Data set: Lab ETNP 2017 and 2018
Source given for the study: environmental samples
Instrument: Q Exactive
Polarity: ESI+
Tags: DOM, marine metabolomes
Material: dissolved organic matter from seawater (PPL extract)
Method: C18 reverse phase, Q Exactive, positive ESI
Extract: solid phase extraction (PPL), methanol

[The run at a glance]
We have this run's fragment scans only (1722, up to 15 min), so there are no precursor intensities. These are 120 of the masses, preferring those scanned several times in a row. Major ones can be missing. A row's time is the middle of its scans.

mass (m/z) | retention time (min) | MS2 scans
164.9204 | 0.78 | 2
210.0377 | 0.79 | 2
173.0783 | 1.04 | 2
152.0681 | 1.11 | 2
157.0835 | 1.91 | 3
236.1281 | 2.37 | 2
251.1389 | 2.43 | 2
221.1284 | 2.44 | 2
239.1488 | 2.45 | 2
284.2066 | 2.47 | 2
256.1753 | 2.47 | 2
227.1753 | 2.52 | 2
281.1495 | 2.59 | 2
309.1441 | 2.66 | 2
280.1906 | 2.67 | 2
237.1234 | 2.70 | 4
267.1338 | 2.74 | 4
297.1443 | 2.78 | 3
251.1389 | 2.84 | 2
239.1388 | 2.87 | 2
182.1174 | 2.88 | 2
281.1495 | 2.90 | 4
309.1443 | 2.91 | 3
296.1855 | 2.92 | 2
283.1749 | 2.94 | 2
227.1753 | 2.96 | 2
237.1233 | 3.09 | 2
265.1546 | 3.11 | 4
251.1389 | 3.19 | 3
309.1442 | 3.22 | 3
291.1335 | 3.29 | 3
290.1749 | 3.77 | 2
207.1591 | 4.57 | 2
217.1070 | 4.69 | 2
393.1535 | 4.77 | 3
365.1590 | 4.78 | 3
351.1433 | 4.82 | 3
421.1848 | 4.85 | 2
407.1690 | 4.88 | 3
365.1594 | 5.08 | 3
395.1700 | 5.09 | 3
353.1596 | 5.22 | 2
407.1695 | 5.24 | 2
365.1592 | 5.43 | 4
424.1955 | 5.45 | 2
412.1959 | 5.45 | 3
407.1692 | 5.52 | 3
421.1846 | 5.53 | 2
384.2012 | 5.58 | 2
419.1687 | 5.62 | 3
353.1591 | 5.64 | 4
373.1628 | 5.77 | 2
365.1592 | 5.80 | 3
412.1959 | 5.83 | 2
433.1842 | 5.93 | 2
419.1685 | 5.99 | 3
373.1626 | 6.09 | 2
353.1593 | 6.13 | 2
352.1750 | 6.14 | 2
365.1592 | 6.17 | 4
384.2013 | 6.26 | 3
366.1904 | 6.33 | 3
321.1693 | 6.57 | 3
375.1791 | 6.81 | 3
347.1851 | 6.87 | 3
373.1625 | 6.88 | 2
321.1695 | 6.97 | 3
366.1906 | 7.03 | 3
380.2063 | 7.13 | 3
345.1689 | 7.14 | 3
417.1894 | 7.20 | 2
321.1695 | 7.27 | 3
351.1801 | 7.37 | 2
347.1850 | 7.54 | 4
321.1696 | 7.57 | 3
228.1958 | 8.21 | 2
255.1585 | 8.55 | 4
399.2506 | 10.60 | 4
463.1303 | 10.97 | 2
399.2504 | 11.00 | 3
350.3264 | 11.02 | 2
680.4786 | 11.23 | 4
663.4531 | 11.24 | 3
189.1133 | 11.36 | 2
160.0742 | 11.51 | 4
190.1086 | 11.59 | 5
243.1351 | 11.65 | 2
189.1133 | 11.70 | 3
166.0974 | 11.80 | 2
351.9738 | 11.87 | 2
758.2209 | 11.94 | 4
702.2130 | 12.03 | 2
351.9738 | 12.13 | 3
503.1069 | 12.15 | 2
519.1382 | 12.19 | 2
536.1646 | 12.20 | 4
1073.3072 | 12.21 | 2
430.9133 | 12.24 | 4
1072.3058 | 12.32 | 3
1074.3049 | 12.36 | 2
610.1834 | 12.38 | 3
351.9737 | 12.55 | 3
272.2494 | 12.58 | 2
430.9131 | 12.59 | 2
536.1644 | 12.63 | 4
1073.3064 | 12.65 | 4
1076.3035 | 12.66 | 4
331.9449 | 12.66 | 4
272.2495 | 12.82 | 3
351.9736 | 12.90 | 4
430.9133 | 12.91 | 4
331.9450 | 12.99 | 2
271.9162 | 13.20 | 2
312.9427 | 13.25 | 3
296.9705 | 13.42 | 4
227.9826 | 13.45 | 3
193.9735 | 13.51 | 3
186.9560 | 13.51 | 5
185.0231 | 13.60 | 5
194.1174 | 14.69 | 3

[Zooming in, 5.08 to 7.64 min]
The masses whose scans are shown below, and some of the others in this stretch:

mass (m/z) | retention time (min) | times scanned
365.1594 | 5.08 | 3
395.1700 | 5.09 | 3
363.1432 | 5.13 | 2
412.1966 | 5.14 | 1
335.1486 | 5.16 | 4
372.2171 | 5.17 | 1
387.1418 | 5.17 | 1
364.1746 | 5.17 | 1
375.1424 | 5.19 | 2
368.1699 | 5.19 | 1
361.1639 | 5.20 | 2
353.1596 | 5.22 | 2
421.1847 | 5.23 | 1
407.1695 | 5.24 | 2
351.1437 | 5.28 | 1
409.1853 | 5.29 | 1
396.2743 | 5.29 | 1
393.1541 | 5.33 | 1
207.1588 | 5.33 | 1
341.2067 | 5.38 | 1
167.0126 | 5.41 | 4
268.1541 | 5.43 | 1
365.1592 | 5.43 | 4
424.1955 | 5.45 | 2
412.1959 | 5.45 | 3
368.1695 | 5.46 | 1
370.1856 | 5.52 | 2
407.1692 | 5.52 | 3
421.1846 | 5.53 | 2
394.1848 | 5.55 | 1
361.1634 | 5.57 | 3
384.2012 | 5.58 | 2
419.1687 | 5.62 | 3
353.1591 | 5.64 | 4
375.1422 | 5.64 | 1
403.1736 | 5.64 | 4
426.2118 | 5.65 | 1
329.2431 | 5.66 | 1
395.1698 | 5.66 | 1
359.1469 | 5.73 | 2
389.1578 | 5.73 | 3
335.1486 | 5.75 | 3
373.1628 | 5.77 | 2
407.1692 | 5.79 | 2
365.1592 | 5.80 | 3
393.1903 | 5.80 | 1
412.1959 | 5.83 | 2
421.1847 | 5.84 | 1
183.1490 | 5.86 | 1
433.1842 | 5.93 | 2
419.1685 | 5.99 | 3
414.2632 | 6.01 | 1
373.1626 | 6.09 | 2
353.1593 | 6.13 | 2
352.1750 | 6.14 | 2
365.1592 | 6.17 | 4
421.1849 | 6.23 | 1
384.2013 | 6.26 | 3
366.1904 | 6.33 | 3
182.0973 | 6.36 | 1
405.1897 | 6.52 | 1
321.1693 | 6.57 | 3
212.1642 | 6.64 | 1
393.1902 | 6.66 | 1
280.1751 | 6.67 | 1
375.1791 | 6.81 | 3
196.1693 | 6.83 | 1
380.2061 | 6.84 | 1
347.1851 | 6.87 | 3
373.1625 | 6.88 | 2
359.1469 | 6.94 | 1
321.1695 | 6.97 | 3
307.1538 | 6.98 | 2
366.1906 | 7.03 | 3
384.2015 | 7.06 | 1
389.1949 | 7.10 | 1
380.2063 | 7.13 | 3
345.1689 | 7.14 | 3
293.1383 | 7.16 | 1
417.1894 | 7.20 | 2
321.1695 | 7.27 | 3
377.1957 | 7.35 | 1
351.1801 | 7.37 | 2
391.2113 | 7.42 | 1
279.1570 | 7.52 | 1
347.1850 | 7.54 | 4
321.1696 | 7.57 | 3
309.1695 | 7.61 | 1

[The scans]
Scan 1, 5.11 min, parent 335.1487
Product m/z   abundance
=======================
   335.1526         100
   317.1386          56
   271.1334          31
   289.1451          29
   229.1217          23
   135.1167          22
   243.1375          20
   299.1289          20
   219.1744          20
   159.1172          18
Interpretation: Neutral losses: H2O to 317.1386, CH2O2 + H2O to 271.1334, C6H8O6 to 159.1172. By mass alone: 159.1172 C12H15+, 135.1167 C10H15+.

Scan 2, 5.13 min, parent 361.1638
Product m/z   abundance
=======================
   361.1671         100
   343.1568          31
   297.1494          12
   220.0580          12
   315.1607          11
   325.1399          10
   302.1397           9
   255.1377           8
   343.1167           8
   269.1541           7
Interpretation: Unassigned.

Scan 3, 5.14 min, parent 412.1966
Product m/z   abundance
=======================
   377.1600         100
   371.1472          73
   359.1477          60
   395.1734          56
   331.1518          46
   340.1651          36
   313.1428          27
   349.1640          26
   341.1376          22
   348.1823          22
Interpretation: C20H30NO8+; most likely C20H26O8 as [M+NH4]+. No structure assigned. Confidence 0.81.
Peak formulas, by exact mass: 377.1600: C20H25O7+ (H2O + NH3 lost); 359.1477: C20H23O6+ (2 H2O + NH3 lost); 349.1640: C19H25O6+ (CH5NO2 lost); 341.1376: C20H21O5+; 313.1428: C19H21O4+

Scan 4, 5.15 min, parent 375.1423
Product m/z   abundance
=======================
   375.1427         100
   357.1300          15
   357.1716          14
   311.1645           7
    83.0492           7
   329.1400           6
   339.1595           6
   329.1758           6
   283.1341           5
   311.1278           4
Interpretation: C20H23O7+; most likely C20H22O7 as [M+H]+. No structure assigned. A better scan would help confirm this. Confidence 0.74.
Peak formulas, by exact mass: 375.1427: C20H23O7+ precursor; 311.1278: C19H19O4+ (CH2O2 + H2O lost); 83.0492: C5H7O+

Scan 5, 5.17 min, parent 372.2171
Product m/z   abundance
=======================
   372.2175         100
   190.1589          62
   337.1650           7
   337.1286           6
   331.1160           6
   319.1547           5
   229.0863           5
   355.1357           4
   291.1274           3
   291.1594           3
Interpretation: Ion formula probably C22H30NO4+. Confidence 0.58.
Peak formulas, by exact mass: 372.2175: C22H30NO4+ precursor; 291.1594: C17H23O4+ (C5H7N lost); 229.0863: C14H13O3+; 190.1589: C13H20N+

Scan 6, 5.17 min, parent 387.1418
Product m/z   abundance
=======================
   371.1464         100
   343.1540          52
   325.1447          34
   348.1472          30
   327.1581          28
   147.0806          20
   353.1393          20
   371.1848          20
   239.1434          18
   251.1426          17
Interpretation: Ion formula probably C19H24NaO7+.

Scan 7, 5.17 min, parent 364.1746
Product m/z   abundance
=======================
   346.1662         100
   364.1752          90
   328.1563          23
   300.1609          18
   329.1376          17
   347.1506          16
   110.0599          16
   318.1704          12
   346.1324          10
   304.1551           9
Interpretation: Neutral losses: H2O + NH3 to 329.1376, CH2O2 to 318.1704. By mass alone: 110.0599 C6H8NO+.

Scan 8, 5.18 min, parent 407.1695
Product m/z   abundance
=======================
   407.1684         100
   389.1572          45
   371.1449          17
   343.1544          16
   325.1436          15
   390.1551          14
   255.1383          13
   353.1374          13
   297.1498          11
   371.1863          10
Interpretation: Ion formula probably C21H27O8+. Confidence 0.84.
Peak formulas, by exact mass: 407.1684: C21H27O8+ precursor; 353.1374: C21H21O5+ (3 H2O lost); 343.1544: C20H23O5+ (CH2O2 + H2O lost); 325.1436: C20H21O4+; 255.1383: C17H19O2+

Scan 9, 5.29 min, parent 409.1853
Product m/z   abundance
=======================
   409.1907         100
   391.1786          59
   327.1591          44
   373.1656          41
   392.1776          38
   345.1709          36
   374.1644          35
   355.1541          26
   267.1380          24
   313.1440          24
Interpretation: Neutral losses: 3 H2O to 355.1541.

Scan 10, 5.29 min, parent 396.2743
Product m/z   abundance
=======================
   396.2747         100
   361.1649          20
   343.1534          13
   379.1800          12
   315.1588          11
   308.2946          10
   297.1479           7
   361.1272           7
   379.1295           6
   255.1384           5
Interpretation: Ion formula probably C22H38NO5+. Another ion of the same compound would help confirm this.

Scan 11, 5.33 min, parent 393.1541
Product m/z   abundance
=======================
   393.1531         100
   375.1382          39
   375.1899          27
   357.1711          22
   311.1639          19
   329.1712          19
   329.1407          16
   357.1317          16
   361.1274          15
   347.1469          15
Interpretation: Ion formula probably C20H25O8+. Confidence 0.83.
Peak formulas, by exact mass: 393.1531: C20H25O8+ precursor; 361.1274: C19H21O7+ (CH4O lost)
Chance of each structure for C20H24O8 [M+H]+: CC1=CC(=O)C(O)C2(C)C3C4(O)OCC35C(=CC(=O)OC5CC12O)C(C)C4O (0.18); CC1=CC(=O)C(O)C2(C)C1CC1OC(=O)C(C)C(CC(=O)O)C13COC(=O)C23 (0.05); other (0.77)

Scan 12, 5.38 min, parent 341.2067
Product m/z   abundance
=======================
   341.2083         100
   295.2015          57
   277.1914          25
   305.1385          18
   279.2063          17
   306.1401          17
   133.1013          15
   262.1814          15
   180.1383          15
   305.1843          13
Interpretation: Ion formula probably C17H29N2O5+. A better scan would help confirm this. Confidence 0.88.
Peak formulas, by exact mass: 341.2083: C17H29N2O5+ precursor; 295.2015: C16H27N2O3+ (CH2O2 lost); 279.2063: C16H27N2O2+ (CH2O3 lost); 277.1914: C16H25N2O2+ (CH2O2 + H2O lost); 180.1383: C11H18NO+; 133.1013: C10H13+

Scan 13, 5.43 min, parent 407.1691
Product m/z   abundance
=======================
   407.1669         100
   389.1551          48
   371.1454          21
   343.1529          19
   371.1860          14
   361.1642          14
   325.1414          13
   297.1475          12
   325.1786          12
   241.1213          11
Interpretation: Neutral losses: CH2O2 to 361.1642, CH2O2 + H2O to 343.1529.

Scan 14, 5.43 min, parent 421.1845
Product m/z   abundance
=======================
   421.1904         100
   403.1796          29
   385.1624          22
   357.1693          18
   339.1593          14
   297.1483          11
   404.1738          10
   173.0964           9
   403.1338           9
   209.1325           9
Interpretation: Neutral losses: 2 H2O to 385.1624, CH2O2 + H2O to 357.1693.

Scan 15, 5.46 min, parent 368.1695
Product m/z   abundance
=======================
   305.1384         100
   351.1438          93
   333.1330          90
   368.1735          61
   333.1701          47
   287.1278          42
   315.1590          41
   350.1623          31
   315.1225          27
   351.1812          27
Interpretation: Neutral losses: NH3 to 351.1438, H2O + NH3 to 333.1330. Tentative formulas, best first: C18H26NO7+, score 0.77. Assuming C18H26NO7+: assigned product ions: 351.1438 C18H23O7+, 333.1330 C18H21O6+, 315.1225 C18H19O5+, 305.1384 C17H21O5+, 287.1278 C17H19O4+. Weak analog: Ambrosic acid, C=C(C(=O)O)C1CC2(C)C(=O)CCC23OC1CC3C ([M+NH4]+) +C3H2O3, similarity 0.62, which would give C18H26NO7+.

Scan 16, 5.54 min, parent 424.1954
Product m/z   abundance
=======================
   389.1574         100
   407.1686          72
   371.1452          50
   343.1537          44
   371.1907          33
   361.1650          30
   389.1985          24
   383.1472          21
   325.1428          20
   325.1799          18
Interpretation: C21H30NO8+; most likely C21H26O8 as [M+NH4]+. No structure assigned. Confidence 0.93.
Peak formulas, by exact mass: 407.1686: C21H27O8+ (NH3 lost); 361.1650: C20H25O6+ (CH5NO2 lost); 343.1537: C20H23O5+; 325.1428: C20H21O4+

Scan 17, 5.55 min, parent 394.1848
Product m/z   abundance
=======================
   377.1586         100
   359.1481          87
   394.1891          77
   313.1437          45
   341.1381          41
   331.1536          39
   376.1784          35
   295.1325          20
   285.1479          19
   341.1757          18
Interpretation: Neutral losses: NH3 to 377.1586, H2O + NH3 to 359.1481. Tentative formulas, best first: C20H28NO7+, score 0.71. Assuming C20H28NO7+: fragments: 377.1586 C20H25O7+, 359.1481 C20H23O6+, 341.1381 C20H21O5+, 331.1536 C19H23O5+, 313.1437 C19H21O4+, 295.1325 C19H19O3+, 285.1479 C18H21O3+.

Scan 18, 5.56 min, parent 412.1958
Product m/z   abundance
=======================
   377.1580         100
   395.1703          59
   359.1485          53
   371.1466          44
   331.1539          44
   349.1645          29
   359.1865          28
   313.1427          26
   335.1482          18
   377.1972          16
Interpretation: C20H30NO8+; most likely C20H26O8 as [M+NH4]+. No structure assigned. Confidence 0.97.
Peak formulas, by exact mass: 395.1703: C20H27O8+ (NH3 lost); 359.1485: C20H23O6+ (2 H2O + NH3 lost); 349.1645: C19H25O6+ (CH5NO2 lost); 335.1482: C18H23O6+ (C2H7NO2 lost); 331.1539: C19H23O5+; 313.1427: C19H21O4+

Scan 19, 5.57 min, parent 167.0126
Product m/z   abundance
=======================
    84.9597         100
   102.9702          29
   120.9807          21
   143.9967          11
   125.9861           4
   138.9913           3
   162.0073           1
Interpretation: Reads as inorganic or metal-containing ion. Confidence 0.80.

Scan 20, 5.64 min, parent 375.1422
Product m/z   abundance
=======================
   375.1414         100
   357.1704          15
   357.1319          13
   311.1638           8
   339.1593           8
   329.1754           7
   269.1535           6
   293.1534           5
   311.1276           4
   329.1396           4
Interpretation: Ion formula probably C18H24NaO7+. Another ion of the same compound would help confirm this. Confidence 0.81.
Peak formulas, by exact mass: 375.1414: C18H24NaO7+ precursor; 357.1319: C18H22NaO6+ (H2O lost)

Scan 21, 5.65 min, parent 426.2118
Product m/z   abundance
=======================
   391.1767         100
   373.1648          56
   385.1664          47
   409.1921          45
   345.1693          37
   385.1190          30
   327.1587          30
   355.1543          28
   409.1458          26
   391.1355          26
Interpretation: C21H32NO8+; most likely C21H28O8 as [M+NH4]+. No structure assigned. Confidence 0.82.
Peak formulas, by exact mass: 373.1648: C21H25O6+ (2 H2O + NH3 lost); 355.1543: C21H23O5+; 345.1693: C20H25O5+; 327.1587: C20H23O4+

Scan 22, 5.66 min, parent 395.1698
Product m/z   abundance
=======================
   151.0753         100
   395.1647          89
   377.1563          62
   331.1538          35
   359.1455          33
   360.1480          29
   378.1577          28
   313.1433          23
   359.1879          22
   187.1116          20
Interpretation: Neutral losses: CH2O2 + H2O to 331.1538.

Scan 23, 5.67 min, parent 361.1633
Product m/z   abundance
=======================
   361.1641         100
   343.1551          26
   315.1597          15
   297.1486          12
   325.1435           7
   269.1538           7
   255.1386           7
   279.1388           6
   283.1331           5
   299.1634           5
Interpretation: C20H25O6+; most likely C20H24O6 as [M+H]+. No structure assigned. Confidence 0.85.
Peak formulas, by exact mass: 361.1641: C20H25O6+ precursor; 343.1551: C20H23O5+ (H2O lost); 325.1435: C20H21O4+ (2 H2O lost); 315.1597: C19H23O4+ (CH2O2 lost); 299.1634: C19H23O3+ (CH2O3 lost); 297.1486: C19H21O3+ (CH2O2 + H2O lost); 283.1331: C18H19O3+ (C2H6O3 lost); 279.1388: C19H19O2+; 269.1538: C18H21O2+ (C2H4O4 lost); 255.1386: C17H19O2+

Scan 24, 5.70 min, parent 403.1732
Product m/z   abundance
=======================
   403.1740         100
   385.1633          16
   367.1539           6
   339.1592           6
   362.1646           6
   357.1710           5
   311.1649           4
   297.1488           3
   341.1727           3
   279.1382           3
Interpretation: Ion formula probably C20H28NaO7+. Confidence 0.62.
Peak formulas, by exact mass: 403.1740: C20H28NaO7+ precursor; 385.1633: C20H26NaO6+ (H2O lost); 341.1727: C19H26NaO4+ (CH2O3 lost); 311.1649: C20H23O3+; 297.1488: C19H21O3+; 279.1382: C19H19O2+

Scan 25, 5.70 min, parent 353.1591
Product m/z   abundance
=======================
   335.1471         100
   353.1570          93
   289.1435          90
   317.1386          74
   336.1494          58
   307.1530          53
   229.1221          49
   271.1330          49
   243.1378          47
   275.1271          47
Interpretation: Neutral losses: 2 H2O to 317.1386, CH2O2 to 307.1530, CH2O2 + H2O to 289.1435.

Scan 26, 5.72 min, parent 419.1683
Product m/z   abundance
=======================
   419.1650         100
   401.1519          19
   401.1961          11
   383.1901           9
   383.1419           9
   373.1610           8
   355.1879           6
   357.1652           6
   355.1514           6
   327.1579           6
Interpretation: Neutral losses: CH2O2 + H2O to 355.1514.

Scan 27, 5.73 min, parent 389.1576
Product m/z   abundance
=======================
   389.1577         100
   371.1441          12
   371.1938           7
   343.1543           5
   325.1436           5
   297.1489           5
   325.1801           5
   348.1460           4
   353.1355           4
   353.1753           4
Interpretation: Ion formula probably C19H26NaO7+. Confidence 0.74.
Peak formulas, by exact mass: 389.1577: C19H26NaO7+ precursor; 297.1489: C19H21O3+

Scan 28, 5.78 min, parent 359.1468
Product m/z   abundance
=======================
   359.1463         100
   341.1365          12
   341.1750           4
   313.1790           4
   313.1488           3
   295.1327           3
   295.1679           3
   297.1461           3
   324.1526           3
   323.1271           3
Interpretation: C18H24NaO6+; most likely C18H24O6 as [M+Na]+. No structure assigned. Another ion of the same compound would help confirm this. Confidence 0.92.
Peak formulas, by exact mass: 359.1463: C18H24NaO6+ precursor; 341.1365: C18H22NaO5+ (H2O lost); 297.1461: C17H22NaO3+ (CH2O3 lost)

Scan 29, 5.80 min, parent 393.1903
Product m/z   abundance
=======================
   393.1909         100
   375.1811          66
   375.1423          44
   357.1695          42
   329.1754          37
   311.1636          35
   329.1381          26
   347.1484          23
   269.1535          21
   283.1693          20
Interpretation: C21H29O7+; most likely C21H28O7 as [M+H]+. No structure assigned. Confidence 0.87.
Peak formulas, by exact mass: 393.1909: C21H29O7+ precursor; 375.1811: C21H27O6+ (H2O lost); 357.1695: C21H25O5+ (2 H2O lost); 347.1484: C19H23O6+ (C2H6O lost); 329.1754: C20H25O4+ (CH2O2 + H2O lost); 329.1381: C19H21O5+; 311.1636: C20H23O3+; 283.1693: C19H23O2+; 269.1535: C18H21O2+

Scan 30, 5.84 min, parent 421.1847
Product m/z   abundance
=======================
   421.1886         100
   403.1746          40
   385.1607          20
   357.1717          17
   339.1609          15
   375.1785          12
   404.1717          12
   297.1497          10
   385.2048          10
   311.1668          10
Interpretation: Neutral losses: H2O to 403.1746, CH2O2 to 375.1785.

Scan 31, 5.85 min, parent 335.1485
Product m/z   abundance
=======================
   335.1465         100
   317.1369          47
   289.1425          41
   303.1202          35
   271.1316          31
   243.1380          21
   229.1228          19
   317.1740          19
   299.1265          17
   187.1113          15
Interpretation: Neutral losses: H2O to 317.1369, 2 H2O to 299.1265, CH2O2 to 289.1425, CH2O2 + H2O to 271.1316.

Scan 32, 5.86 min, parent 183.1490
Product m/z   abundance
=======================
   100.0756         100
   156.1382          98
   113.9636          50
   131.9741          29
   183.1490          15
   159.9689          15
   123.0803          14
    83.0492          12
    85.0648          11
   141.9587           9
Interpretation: C10H19N2O+; most likely C10H18N2O as [M+H]+. No structure assigned. Confidence 0.80.
Peak formulas, by exact mass: 183.1490: C10H19N2O+ precursor; 156.1382: C9H18NO+ (HCN lost); 123.0803: C8H11O+ (C2H8N2 lost); 100.0756: C5H10NO+ (C5H9N lost); 85.0648: C5H9O+ (C5H10N2 lost); 83.0492: C5H7O+

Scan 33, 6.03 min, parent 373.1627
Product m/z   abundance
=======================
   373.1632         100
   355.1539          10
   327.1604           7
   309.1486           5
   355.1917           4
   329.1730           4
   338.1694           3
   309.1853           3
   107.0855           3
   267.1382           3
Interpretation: Composition C21H25O6+; not identified further. May be an in-source fragment. Confidence 0.93.
Peak formulas, by exact mass: 373.1632: C21H25O6+ precursor; 355.1539: C21H23O5+ (H2O lost); 309.1486: C20H21O3+ (CH2O2 + H2O lost); 267.1382: C18H19O2+; 107.0855: C8H11+

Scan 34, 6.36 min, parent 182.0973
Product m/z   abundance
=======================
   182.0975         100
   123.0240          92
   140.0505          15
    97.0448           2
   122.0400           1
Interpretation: C10H13FNO+; most likely C10H12FNO as [M+H]+. No structure assigned. Confidence 0.97. Class: Benzene and substituted derivatives.
Peak formulas, by exact mass: 182.0975: C10H13FNO+ precursor; 140.0505: C7H7FNO+ (C3H6 lost); 123.0240: C7H4FO+ (C3H9N lost)

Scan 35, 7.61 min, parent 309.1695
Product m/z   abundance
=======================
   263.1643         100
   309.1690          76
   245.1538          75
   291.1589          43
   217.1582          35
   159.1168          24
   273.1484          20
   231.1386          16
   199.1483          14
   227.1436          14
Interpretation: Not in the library, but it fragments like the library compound (CC1C(=O)OC2C1CCC1(C)C(=O)C(=O)C(O)C(C)C21) offset by +28.0313 = +C2H4. Ion C17H25O5+, neutral C17H24O5. The link is tentative.
Peak formulas, by exact mass: 309.1690: C17H25O5+ precursor; 291.1589: C17H23O4+ (H2O lost); 273.1484: C17H21O3+ (2 H2O lost); 263.1643: C16H23O3+ (CH2O2 lost); 245.1538: C16H21O2+ (CH2O2 + H2O lost); 227.1436: C16H19O+; 217.1582: C15H21O+ (C2H4O4 lost); 199.1483: C15H19+; 159.1168: C12H15+

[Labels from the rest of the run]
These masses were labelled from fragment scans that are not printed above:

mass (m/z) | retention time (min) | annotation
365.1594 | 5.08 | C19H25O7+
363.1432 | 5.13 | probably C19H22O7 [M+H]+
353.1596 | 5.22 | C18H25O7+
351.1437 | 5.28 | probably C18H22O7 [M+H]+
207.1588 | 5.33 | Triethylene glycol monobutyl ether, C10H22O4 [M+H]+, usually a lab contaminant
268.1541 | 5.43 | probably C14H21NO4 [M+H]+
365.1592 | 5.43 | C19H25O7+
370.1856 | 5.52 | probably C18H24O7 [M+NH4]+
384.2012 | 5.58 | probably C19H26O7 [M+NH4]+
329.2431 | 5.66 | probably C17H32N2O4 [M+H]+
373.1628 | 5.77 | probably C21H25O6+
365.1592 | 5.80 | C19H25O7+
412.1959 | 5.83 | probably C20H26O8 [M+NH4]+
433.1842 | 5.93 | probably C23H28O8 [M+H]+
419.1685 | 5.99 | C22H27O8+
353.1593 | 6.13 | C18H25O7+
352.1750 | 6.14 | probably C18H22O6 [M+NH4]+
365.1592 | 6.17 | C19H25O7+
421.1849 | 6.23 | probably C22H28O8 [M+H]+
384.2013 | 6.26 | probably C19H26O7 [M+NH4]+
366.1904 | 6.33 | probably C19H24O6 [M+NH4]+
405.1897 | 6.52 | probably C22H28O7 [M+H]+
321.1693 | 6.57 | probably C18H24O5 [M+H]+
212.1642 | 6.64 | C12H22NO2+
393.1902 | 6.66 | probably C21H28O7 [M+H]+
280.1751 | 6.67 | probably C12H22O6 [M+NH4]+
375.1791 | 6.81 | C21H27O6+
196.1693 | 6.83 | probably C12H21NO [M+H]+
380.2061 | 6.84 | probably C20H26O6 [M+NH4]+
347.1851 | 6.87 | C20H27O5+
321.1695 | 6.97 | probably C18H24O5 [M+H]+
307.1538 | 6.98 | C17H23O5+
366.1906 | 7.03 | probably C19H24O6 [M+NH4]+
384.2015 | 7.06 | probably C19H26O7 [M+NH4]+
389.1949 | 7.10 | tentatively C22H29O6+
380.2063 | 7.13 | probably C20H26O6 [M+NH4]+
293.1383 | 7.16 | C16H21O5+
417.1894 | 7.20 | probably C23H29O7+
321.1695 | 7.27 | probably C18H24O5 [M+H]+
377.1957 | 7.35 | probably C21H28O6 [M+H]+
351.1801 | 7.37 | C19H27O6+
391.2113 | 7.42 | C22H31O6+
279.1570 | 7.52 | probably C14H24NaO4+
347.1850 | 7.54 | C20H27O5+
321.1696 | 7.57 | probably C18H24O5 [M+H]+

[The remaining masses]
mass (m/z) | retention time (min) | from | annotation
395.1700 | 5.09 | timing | probably [M+H]+ of the molecule that gives 412.1966 (C20H26O8)
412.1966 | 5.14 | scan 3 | probably C20H26O8 [M+NH4]+
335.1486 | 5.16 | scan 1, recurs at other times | unknown (perhaps background, or a peak's tail)
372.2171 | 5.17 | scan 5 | tentatively C22H30NO4+
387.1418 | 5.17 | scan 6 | tentatively C19H24NaO7+
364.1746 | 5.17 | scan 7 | unknown
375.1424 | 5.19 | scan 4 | probably C20H22O7 [M+H]+
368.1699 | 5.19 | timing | probably [M+NH4]+ of the molecule that gives 351.1437 (C18H22O7)
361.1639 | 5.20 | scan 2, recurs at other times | unknown (perhaps background, or a peak's tail)
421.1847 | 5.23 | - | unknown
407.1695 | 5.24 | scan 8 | tentatively C21H27O8+
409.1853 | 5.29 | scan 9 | unknown
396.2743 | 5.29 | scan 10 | tentatively C22H38NO5+
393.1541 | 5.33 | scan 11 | tentatively C20H25O8+
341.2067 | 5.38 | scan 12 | tentatively C17H29N2O5+
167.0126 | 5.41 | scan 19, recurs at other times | probably an inorganic or metal-containing ion (perhaps background, or a peak's tail)
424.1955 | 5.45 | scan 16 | probably C21H26O8 [M+NH4]+
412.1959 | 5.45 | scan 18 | probably C20H26O8 [M+NH4]+
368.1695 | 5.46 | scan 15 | unknown
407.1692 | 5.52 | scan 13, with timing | probably [M+H]+ of the molecule that gives 424.1955 (C21H26O8)
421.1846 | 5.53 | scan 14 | unknown
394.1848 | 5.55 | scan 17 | unknown
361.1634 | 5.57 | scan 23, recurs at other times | probably C20H24O6 [M+H]+ (perhaps background, or a peak's tail)
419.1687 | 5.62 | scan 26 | unknown
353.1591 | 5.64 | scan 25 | unknown
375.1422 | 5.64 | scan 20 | tentatively C18H24NaO7+
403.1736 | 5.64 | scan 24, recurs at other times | tentatively C20H28NaO7+ (perhaps background, or a peak's tail)
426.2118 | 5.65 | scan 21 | probably C21H28O8 [M+NH4]+
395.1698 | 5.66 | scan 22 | unknown
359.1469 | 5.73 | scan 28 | probably C18H24O6 [M+Na]+
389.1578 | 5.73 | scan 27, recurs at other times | tentatively C19H26NaO7+ (perhaps background, or a peak's tail)
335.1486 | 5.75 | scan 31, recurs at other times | unknown (perhaps background, or a peak's tail)
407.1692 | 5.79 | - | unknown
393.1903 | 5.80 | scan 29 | probably C21H28O7 [M+H]+
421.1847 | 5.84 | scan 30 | unknown
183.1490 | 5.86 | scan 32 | probably C10H18N2O [M+H]+
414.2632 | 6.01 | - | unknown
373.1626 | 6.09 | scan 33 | probably C21H25O6+
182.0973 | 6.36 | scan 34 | probably C10H12FNO [M+H]+
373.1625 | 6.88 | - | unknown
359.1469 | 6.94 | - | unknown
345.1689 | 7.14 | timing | probably [M+H-H2O]+ of the molecule that gives 380.2063 (C20H26O6)
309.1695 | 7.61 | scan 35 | C17H25O5+

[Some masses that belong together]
- At 5.14 min, 2 masses probably come from one molecule, C20H26O8: 412.1966 [M+NH4]+ and 395.1700 [M+H]+.
- At 5.28 min, 2 masses probably come from one molecule, C18H22O7: 351.1437 [M+H]+ and 368.1699 [M+NH4]+.
- At 5.45 min, 2 masses probably come from one molecule, C21H26O8: 424.1955 [M+NH4]+ and 407.1692 [M+H]+.
- At 7.13 min, 2 masses probably come from one molecule, C20H26O6: 380.2063 [M+NH4]+ and 345.1689 [M+H-H2O]+.